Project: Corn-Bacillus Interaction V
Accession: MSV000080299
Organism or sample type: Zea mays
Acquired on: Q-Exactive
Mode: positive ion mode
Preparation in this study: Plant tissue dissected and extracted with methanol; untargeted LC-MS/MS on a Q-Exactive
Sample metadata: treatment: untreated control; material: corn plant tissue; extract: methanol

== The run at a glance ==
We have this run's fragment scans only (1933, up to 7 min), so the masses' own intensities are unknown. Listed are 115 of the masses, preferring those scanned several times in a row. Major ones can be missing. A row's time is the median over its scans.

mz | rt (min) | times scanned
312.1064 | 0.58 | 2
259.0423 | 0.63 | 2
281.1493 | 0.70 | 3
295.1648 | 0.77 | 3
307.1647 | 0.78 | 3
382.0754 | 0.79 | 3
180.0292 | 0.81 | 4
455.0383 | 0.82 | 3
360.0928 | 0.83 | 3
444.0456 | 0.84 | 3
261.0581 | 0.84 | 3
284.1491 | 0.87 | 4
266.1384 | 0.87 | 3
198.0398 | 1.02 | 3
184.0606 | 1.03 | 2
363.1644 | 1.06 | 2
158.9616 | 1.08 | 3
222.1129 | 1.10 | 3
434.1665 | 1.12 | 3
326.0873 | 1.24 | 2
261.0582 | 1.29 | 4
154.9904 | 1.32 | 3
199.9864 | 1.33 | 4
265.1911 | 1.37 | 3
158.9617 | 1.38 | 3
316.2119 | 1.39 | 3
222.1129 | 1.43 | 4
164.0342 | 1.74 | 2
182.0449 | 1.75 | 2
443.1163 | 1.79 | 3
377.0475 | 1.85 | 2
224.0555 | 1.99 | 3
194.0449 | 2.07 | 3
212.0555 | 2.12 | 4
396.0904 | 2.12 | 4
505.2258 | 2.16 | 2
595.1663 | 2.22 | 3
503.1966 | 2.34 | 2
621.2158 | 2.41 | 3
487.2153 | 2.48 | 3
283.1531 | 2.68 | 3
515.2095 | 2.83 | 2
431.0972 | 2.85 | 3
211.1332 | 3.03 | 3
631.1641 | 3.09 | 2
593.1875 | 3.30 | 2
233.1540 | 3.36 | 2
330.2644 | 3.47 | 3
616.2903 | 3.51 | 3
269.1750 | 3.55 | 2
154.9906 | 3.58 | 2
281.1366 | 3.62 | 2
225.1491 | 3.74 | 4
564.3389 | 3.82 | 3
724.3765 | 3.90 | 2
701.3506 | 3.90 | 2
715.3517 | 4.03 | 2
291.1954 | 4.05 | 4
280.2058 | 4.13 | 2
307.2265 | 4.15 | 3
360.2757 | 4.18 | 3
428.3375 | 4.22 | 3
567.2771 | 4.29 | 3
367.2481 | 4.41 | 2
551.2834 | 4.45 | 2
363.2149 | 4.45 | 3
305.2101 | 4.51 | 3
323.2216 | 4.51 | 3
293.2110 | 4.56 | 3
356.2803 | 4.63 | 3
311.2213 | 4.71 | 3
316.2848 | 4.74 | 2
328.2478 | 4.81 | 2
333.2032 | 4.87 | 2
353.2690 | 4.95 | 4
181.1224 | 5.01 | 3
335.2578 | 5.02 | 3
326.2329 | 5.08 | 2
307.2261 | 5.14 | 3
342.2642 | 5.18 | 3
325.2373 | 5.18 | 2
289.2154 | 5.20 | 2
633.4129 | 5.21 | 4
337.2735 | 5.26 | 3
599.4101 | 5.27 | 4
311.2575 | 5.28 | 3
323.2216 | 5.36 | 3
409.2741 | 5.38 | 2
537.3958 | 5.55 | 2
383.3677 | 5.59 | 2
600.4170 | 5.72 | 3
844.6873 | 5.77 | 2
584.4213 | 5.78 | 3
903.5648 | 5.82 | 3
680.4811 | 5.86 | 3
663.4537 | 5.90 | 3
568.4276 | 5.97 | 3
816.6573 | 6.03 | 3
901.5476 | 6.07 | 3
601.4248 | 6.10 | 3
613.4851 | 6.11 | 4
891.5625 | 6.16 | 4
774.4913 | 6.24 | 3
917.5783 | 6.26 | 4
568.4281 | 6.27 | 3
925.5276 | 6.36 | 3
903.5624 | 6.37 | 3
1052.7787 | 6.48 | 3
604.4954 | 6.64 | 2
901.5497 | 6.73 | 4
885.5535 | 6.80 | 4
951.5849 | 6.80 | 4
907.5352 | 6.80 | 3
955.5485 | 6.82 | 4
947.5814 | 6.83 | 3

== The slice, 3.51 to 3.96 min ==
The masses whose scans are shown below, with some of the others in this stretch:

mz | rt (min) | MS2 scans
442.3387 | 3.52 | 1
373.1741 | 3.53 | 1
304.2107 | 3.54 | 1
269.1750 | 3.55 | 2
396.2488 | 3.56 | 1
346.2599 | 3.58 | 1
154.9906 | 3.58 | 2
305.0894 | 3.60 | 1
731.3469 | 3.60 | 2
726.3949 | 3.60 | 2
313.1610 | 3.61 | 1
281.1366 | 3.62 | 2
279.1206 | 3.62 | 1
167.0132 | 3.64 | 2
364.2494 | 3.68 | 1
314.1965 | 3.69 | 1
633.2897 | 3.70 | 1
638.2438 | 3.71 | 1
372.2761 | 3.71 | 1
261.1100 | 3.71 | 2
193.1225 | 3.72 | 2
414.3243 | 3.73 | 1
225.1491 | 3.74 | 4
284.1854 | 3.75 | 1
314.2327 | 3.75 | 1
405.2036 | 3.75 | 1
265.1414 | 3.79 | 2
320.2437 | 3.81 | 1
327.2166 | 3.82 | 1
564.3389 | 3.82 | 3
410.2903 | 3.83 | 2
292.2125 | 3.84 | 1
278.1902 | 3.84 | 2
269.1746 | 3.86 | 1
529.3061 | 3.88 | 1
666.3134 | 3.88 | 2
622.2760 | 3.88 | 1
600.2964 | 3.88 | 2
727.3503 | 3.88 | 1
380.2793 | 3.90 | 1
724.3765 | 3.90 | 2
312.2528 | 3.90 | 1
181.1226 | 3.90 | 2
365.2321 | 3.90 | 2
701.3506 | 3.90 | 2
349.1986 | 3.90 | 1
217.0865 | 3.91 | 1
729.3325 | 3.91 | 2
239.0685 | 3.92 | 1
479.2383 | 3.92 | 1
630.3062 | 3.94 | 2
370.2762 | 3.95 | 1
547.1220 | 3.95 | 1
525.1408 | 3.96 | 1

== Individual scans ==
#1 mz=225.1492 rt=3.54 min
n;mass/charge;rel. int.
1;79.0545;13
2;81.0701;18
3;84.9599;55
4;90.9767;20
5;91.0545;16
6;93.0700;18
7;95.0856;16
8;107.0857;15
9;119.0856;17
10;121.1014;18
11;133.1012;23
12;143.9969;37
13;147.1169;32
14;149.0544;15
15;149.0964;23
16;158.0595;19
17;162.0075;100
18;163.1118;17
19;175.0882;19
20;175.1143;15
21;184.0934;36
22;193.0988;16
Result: Best ion formula, uncertain: C13H21O3+. Some main peaks are unassigned, so the spectrum may be mixed.

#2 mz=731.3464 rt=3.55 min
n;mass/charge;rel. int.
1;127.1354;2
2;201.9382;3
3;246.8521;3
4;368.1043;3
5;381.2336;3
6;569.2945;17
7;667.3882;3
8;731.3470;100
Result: C33H56NaO16+; most likely C33H56O16 as [M+Na]+. No structure assigned. This ion alone may not settle the call. (p = 0.79).
Assigned peaks:
368.1043 C24H16O4+•
569.2945 C27H46NaO11+ loss of C6H10O5
731.3470 precursor

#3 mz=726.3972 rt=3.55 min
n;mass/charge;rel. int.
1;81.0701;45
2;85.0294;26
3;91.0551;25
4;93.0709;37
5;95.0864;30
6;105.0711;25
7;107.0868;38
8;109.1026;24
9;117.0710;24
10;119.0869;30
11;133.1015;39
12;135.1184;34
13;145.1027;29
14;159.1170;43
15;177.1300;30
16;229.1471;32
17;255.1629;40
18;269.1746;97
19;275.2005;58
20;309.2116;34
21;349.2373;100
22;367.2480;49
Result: Low-mass fragments fit 159.1170 C12H15+, 133.1015 C10H13+, 81.0701 C6H9+. Formula: undetermined. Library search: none.

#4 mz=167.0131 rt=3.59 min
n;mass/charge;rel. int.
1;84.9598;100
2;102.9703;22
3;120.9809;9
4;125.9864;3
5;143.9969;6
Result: Reads as inorganic or metal-containing ion. (p = 0.80)

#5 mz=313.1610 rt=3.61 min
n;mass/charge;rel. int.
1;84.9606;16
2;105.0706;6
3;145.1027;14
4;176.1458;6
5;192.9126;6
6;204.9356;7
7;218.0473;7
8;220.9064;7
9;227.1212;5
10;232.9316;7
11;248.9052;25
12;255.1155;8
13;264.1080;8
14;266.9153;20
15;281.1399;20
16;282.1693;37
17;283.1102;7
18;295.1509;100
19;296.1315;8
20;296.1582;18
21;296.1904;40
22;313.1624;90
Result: Best ion formula, uncertain: C14H26NaO6+. This scan alone may not settle the call.

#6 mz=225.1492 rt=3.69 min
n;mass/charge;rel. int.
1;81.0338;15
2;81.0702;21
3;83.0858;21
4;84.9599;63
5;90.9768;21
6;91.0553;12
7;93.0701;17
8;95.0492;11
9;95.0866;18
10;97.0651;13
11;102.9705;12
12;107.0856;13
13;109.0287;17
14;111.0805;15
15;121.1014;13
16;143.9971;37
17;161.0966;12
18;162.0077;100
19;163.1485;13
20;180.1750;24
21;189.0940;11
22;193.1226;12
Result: Best ion formula, uncertain: C13H21O3+. Some main peaks are unassigned, so the spectrum may be mixed.

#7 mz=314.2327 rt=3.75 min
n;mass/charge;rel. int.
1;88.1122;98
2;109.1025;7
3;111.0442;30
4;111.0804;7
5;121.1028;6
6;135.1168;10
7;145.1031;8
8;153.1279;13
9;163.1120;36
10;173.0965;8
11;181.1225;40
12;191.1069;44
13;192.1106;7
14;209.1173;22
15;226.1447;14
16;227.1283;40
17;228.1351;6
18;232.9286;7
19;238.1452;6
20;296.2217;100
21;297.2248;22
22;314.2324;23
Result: Best ion formula, uncertain: C17H32NO4+. (p = 0.81).
Assigned peaks:
88.1122 C5H14N+
111.0442 C6H7O2+
111.0804 C7H11O+
135.1168 C10H15+ loss of C7H17NO4
153.1279 C10H17O+ loss of C7H15NO3
163.1120 C11H15O+
181.1225 C11H17O2+ loss of C6H15NO2
226.1447 C12H20NO3+ loss of C5H12O
227.1283 C12H19O4+ loss of C5H13N
296.2217 C17H30NO3+ loss of H2O
314.2324 precursor

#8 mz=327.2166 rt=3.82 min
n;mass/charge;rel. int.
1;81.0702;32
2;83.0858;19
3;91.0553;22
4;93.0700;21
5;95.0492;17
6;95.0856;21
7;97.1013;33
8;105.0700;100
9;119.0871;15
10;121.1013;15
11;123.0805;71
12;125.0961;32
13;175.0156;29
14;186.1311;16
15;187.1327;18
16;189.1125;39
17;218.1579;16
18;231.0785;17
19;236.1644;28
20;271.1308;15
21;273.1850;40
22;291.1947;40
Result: Neutral losses: 2 H2O to 291.1947, 3 H2O to 273.1850. Low-mass fragments fit 125.0961 C8H13O+, 123.0805 C8H11O+, 105.0700 C8H9+, 97.1013 C7H13+, 95.0856 C7H11+, 95.0492 C6H7O+, 93.0700 C7H9+, 83.0858 C6H11+, 81.0702 C6H9+. Formula candidates: C18H31O5+ 0.47. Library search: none. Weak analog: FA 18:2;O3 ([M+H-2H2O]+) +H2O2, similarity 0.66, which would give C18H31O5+.

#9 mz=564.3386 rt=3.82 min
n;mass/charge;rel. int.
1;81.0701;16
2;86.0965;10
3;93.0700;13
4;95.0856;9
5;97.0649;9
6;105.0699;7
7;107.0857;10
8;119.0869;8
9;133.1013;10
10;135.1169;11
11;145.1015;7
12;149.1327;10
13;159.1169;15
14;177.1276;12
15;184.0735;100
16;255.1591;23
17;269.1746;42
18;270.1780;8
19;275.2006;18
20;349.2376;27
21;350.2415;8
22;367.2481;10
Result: Low-mass fragments fit 159.1169 C12H15+, 149.1327 C11H17+, 145.1015 C11H13+, 135.1169 C10H15+, 133.1013 C10H13+, 107.0857 C8H11+, 105.0699 C8H9+, 97.0649 C6H9O+, 95.0856 C7H11+, 93.0700 C7H9+, 86.0965 C5H12N+, 81.0701 C6H9+. Formula: undetermined. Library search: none.

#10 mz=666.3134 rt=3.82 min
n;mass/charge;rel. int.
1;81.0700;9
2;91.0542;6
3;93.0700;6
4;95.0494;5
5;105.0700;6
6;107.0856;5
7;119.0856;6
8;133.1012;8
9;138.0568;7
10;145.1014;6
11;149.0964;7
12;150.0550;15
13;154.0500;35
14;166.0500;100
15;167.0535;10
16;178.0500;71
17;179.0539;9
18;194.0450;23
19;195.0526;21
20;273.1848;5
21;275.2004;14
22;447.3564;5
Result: Low-mass fragments fit 154.0500 C7H8NO3+, 149.0964 C10H13O+, 145.1014 C11H13+, 133.1012 C10H13+, 119.0856 C9H11+, 107.0856 C8H11+, 105.0700 C8H9+, 95.0494 C6H7O+, 93.0700 C7H9+, 91.0542 C7H7+, 81.0700 C6H9+. Formula: undetermined. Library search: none.

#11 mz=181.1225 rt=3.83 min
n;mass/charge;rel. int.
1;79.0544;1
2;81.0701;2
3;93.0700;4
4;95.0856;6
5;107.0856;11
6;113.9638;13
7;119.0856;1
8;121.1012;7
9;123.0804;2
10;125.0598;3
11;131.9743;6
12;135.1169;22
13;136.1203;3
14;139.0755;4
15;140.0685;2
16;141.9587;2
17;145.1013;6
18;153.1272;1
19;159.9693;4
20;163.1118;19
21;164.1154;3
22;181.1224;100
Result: Likely Dihydroactinidiolide, CC1(C)CCCC2(C)OC(=O)C=C12 (C11H16O2, [M+H]+). (p = 0.81). Likely class: Benzofurans.
Candidates for C11H16O2 [M+H]+, with the chance of each:
Dihydroactinidiolide, CC1(C)CCCC2(C)OC(=O)C=C12 0.81
not listed 0.19
Assigned peaks:
79.0544 C6H7+ loss of C5H10O2
81.0701 C6H9+ loss of C5H8O2
93.0700 C7H9+ loss of C4H8O2
95.0856 C7H11+ loss of C4H6O2
107.0856 C8H11+ loss of C3H6O2
119.0856 C9H11+ loss of C2H6O2
123.0804 C8H11O+ loss of C3H6O
125.0598 C7H9O2+ loss of C4H8
135.1169 C10H15+ loss of CH2O2
139.0755 C8H11O2+ loss of C3H6
145.1013 C11H13+ loss of 2 H2O
153.1272 C10H17O+ loss of CO
163.1118 C11H15O+ loss of H2O
181.1224 precursor

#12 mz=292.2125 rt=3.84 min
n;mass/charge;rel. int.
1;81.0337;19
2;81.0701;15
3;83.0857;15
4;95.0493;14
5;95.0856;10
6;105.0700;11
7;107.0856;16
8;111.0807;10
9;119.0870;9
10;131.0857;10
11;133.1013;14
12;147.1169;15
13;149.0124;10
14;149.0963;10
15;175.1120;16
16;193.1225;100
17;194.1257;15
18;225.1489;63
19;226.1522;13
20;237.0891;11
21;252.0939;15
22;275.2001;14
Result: Best ion formula, uncertain: C14H30NO5+. This ion alone may not settle the call. (p = 0.84).
Assigned peaks:
81.0337 C5H5O+
81.0701 C6H9+
83.0857 C6H11+
95.0493 C6H7O+
95.0856 C7H11+
105.0700 C8H9+
107.0856 C8H11+
111.0807 C7H11O+
131.0857 C10H11+
133.1013 C10H13+
147.1169 C11H15+
149.0963 C10H13O+
175.1120 C12H15O+
193.1225 C12H17O2+
225.1489 C13H21O3+

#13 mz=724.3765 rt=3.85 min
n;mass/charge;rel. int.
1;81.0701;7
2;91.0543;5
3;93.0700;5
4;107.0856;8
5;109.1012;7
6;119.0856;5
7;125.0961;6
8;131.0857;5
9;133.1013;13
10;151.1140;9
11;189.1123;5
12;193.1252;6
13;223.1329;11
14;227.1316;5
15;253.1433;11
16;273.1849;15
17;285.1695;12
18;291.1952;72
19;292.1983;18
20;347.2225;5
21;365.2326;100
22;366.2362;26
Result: C33H58NO16+; most likely C33H54O16 as [M+NH4]+. No structure assigned. This ion alone may not settle the call. (p = 0.77).
Assigned peaks:
81.0701 C6H9+
91.0543 C7H7+
93.0700 C7H9+
107.0856 C8H11+
109.1012 C8H13+
119.0856 C9H11+
125.0961 C8H13O+
131.0857 C10H11+
133.1013 C10H13+
189.1123 C9H17O4+
223.1329 C13H19O3+
253.1433 C14H21O4+
273.1849 C18H25O2+
285.1695 C15H25O5+
291.1952 C18H27O3+
347.2225 C21H31O4+
365.2326 C21H33O5+

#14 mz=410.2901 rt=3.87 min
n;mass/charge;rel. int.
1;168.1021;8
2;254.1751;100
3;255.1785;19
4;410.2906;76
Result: Best ion formula, uncertain: C23H40NO5+. This scan alone may not settle the call. (p = 0.80).
Assigned peaks:
168.1021 C9H14NO2+
254.1751 C14H24NO3+ loss of C9H16O2
410.2906 precursor

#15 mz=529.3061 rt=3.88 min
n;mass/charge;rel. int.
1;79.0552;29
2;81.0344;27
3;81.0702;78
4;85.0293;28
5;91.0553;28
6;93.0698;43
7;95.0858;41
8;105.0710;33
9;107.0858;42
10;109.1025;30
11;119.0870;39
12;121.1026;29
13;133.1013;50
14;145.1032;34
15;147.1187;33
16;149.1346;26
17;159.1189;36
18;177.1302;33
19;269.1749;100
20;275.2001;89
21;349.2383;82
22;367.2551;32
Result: Low-mass fragments fit 133.1013 C10H13+, 107.0858 C8H11+, 95.0858 C7H11+, 93.0698 C7H9+, 81.0702 C6H9+. Formula: undetermined. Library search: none.

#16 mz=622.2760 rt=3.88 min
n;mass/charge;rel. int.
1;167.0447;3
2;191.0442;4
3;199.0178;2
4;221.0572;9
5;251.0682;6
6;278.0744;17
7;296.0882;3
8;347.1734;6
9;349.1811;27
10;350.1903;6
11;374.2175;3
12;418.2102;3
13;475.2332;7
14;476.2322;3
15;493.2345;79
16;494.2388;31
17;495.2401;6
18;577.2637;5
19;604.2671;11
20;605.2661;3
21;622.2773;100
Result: Formula C32H34F3N7O3 ([M+H]+), rings plus double bonds: 18. No structure assigned.
Assigned peaks:
167.0447 C7H7N2O3+
347.1734 C20H22F3N2+
604.2671 C32H33F3N7O2+ loss of H2O
622.2773 precursor

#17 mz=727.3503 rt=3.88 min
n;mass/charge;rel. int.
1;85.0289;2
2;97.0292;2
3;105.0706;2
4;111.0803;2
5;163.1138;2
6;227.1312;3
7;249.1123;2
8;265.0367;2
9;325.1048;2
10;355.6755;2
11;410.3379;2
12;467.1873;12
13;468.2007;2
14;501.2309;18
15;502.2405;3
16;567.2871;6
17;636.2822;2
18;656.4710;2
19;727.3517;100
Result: Low-mass fragments fit 105.0706 C8H9+, 97.0292 C5H5O2+, 85.0289 C4H5O2+. Formula: undetermined. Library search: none.

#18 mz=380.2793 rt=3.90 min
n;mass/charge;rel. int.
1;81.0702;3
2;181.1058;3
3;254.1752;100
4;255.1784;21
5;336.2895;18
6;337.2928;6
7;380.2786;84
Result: Best ion formula, uncertain: C22H38NO4+. (p = 0.63).
Assigned peaks:
254.1752 C14H24NO3+ loss of C8H14O
336.2895 C21H38NO2+ loss of CO2
380.2786 precursor

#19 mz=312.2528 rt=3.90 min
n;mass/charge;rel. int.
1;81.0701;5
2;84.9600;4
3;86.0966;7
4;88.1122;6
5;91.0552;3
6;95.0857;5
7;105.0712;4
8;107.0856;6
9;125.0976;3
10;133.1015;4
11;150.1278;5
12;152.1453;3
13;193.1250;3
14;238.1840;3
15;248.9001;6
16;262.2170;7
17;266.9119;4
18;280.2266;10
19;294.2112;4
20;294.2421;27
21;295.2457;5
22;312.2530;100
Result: Best ion formula, uncertain: C18H34NO3+. This scan alone may not settle the call. (p = 0.89).
Assigned peaks:
81.0701 C6H9+
86.0966 C5H12N+
88.1122 C5H14N+
91.0552 C7H7+
95.0857 C7H11+
107.0856 C8H11+
133.1015 C10H13+
150.1278 C10H16N+ loss of C8H18O3
262.2170 C17H28NO+
280.2266 C17H30NO2+ loss of CH4O
294.2421 C18H32NO2+ loss of H2O
312.2530 precursor

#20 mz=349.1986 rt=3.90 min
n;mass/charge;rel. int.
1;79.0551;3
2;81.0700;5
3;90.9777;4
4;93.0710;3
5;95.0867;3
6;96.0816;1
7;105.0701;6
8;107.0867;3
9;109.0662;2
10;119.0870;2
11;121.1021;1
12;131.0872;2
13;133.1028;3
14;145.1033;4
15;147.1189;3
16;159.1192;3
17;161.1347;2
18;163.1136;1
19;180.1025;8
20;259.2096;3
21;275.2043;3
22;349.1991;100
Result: Best ion formula, uncertain: C18H30NaO5+. This ion alone may not settle the call.

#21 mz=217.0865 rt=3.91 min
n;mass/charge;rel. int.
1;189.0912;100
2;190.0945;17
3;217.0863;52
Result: The ion is C13H13O3+. (p = 1.00).
Assigned peaks:
189.0912 C12H13O2+ loss of CO
217.0863 precursor

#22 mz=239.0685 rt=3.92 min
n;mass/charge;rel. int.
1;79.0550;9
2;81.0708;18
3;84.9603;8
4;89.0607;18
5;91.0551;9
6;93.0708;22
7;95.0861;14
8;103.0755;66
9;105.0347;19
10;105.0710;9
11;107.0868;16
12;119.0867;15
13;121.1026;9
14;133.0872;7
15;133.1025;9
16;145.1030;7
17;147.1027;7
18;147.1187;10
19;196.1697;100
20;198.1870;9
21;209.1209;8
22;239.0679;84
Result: The ion is C13H12NaO3+. This ion alone may not settle the call.

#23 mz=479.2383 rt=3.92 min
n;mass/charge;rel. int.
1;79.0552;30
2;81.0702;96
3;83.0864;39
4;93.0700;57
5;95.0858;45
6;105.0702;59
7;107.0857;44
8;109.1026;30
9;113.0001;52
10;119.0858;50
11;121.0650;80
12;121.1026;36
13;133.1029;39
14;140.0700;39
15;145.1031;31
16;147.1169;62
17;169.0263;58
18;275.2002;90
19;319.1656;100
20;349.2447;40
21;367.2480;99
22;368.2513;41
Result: Low-mass fragments fit 147.1169 C11H15+, 121.0650 C8H9O+, 119.0858 C9H11+, 107.0857 C8H11+, 105.0702 C8H9+, 95.0858 C7H11+, 93.0700 C7H9+, 81.0702 C6H9+. Formula: undetermined. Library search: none.

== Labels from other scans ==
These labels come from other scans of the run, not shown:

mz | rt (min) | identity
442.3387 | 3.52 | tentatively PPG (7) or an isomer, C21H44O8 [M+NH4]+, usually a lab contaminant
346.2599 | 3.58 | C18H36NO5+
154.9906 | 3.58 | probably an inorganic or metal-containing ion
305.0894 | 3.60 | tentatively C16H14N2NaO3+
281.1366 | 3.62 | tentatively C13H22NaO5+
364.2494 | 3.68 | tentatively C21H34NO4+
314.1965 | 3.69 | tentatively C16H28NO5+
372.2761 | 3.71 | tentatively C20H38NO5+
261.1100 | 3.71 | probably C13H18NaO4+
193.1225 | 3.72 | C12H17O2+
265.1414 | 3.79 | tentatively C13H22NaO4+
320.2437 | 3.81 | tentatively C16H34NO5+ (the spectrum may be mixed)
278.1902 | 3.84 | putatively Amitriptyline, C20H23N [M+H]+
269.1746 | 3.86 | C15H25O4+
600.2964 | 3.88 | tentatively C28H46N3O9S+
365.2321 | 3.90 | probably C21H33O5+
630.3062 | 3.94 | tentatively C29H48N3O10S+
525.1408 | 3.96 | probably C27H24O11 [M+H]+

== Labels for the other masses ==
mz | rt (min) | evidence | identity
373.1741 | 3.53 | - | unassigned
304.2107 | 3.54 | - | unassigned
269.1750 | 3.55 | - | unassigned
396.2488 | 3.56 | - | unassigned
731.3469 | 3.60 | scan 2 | probably C33H56O16 [M+Na]+
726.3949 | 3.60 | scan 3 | unassigned
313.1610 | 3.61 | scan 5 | tentatively C14H26NaO6+
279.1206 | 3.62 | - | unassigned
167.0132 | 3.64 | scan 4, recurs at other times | probably an inorganic or metal-containing ion (perhaps background, or a peak's tail)
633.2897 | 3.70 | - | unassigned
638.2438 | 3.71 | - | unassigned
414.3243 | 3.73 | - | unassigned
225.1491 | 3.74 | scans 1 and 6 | tentatively C13H21O3+ (the spectrum may be mixed)
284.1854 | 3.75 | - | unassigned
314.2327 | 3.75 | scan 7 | tentatively C17H32NO4+
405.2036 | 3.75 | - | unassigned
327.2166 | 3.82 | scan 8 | unassigned
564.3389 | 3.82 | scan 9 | unassigned
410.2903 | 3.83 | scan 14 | tentatively C23H40NO5+
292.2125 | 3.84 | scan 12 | tentatively C14H30NO5+
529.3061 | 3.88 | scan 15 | unassigned
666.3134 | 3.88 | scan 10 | unassigned
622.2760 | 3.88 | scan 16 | probably C32H34F3N7O3 [M+H]+
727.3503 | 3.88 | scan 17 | unassigned
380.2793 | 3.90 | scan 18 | tentatively C22H38NO4+
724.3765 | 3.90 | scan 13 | probably C33H54O16 [M+NH4]+
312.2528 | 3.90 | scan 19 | tentatively C18H34NO3+
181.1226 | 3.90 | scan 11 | likely Dihydroactinidiolide, C11H16O2 [M+H]+
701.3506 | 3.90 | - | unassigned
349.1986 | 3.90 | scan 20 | tentatively C18H30NaO5+
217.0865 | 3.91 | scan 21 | C13H13O3+
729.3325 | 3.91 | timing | probably [M+Na]+ of the molecule that gives 724.3765 (C33H54O16)
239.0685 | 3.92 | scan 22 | probably C13H12NaO3+
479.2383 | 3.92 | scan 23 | unassigned
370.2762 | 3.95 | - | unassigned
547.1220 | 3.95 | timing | probably [M+Na]+ of the molecule that gives 525.1408 (C27H24O11)

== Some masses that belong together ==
- At 3.90 min, 2 masses probably come from one molecule, C33H54O16: 724.3765 [M+NH4]+ and 729.3325 [M+Na]+.
- At 3.96 min, 2 masses probably come from one molecule, C27H24O11: 525.1408 [M+H]+ and 547.1220 [M+Na]+.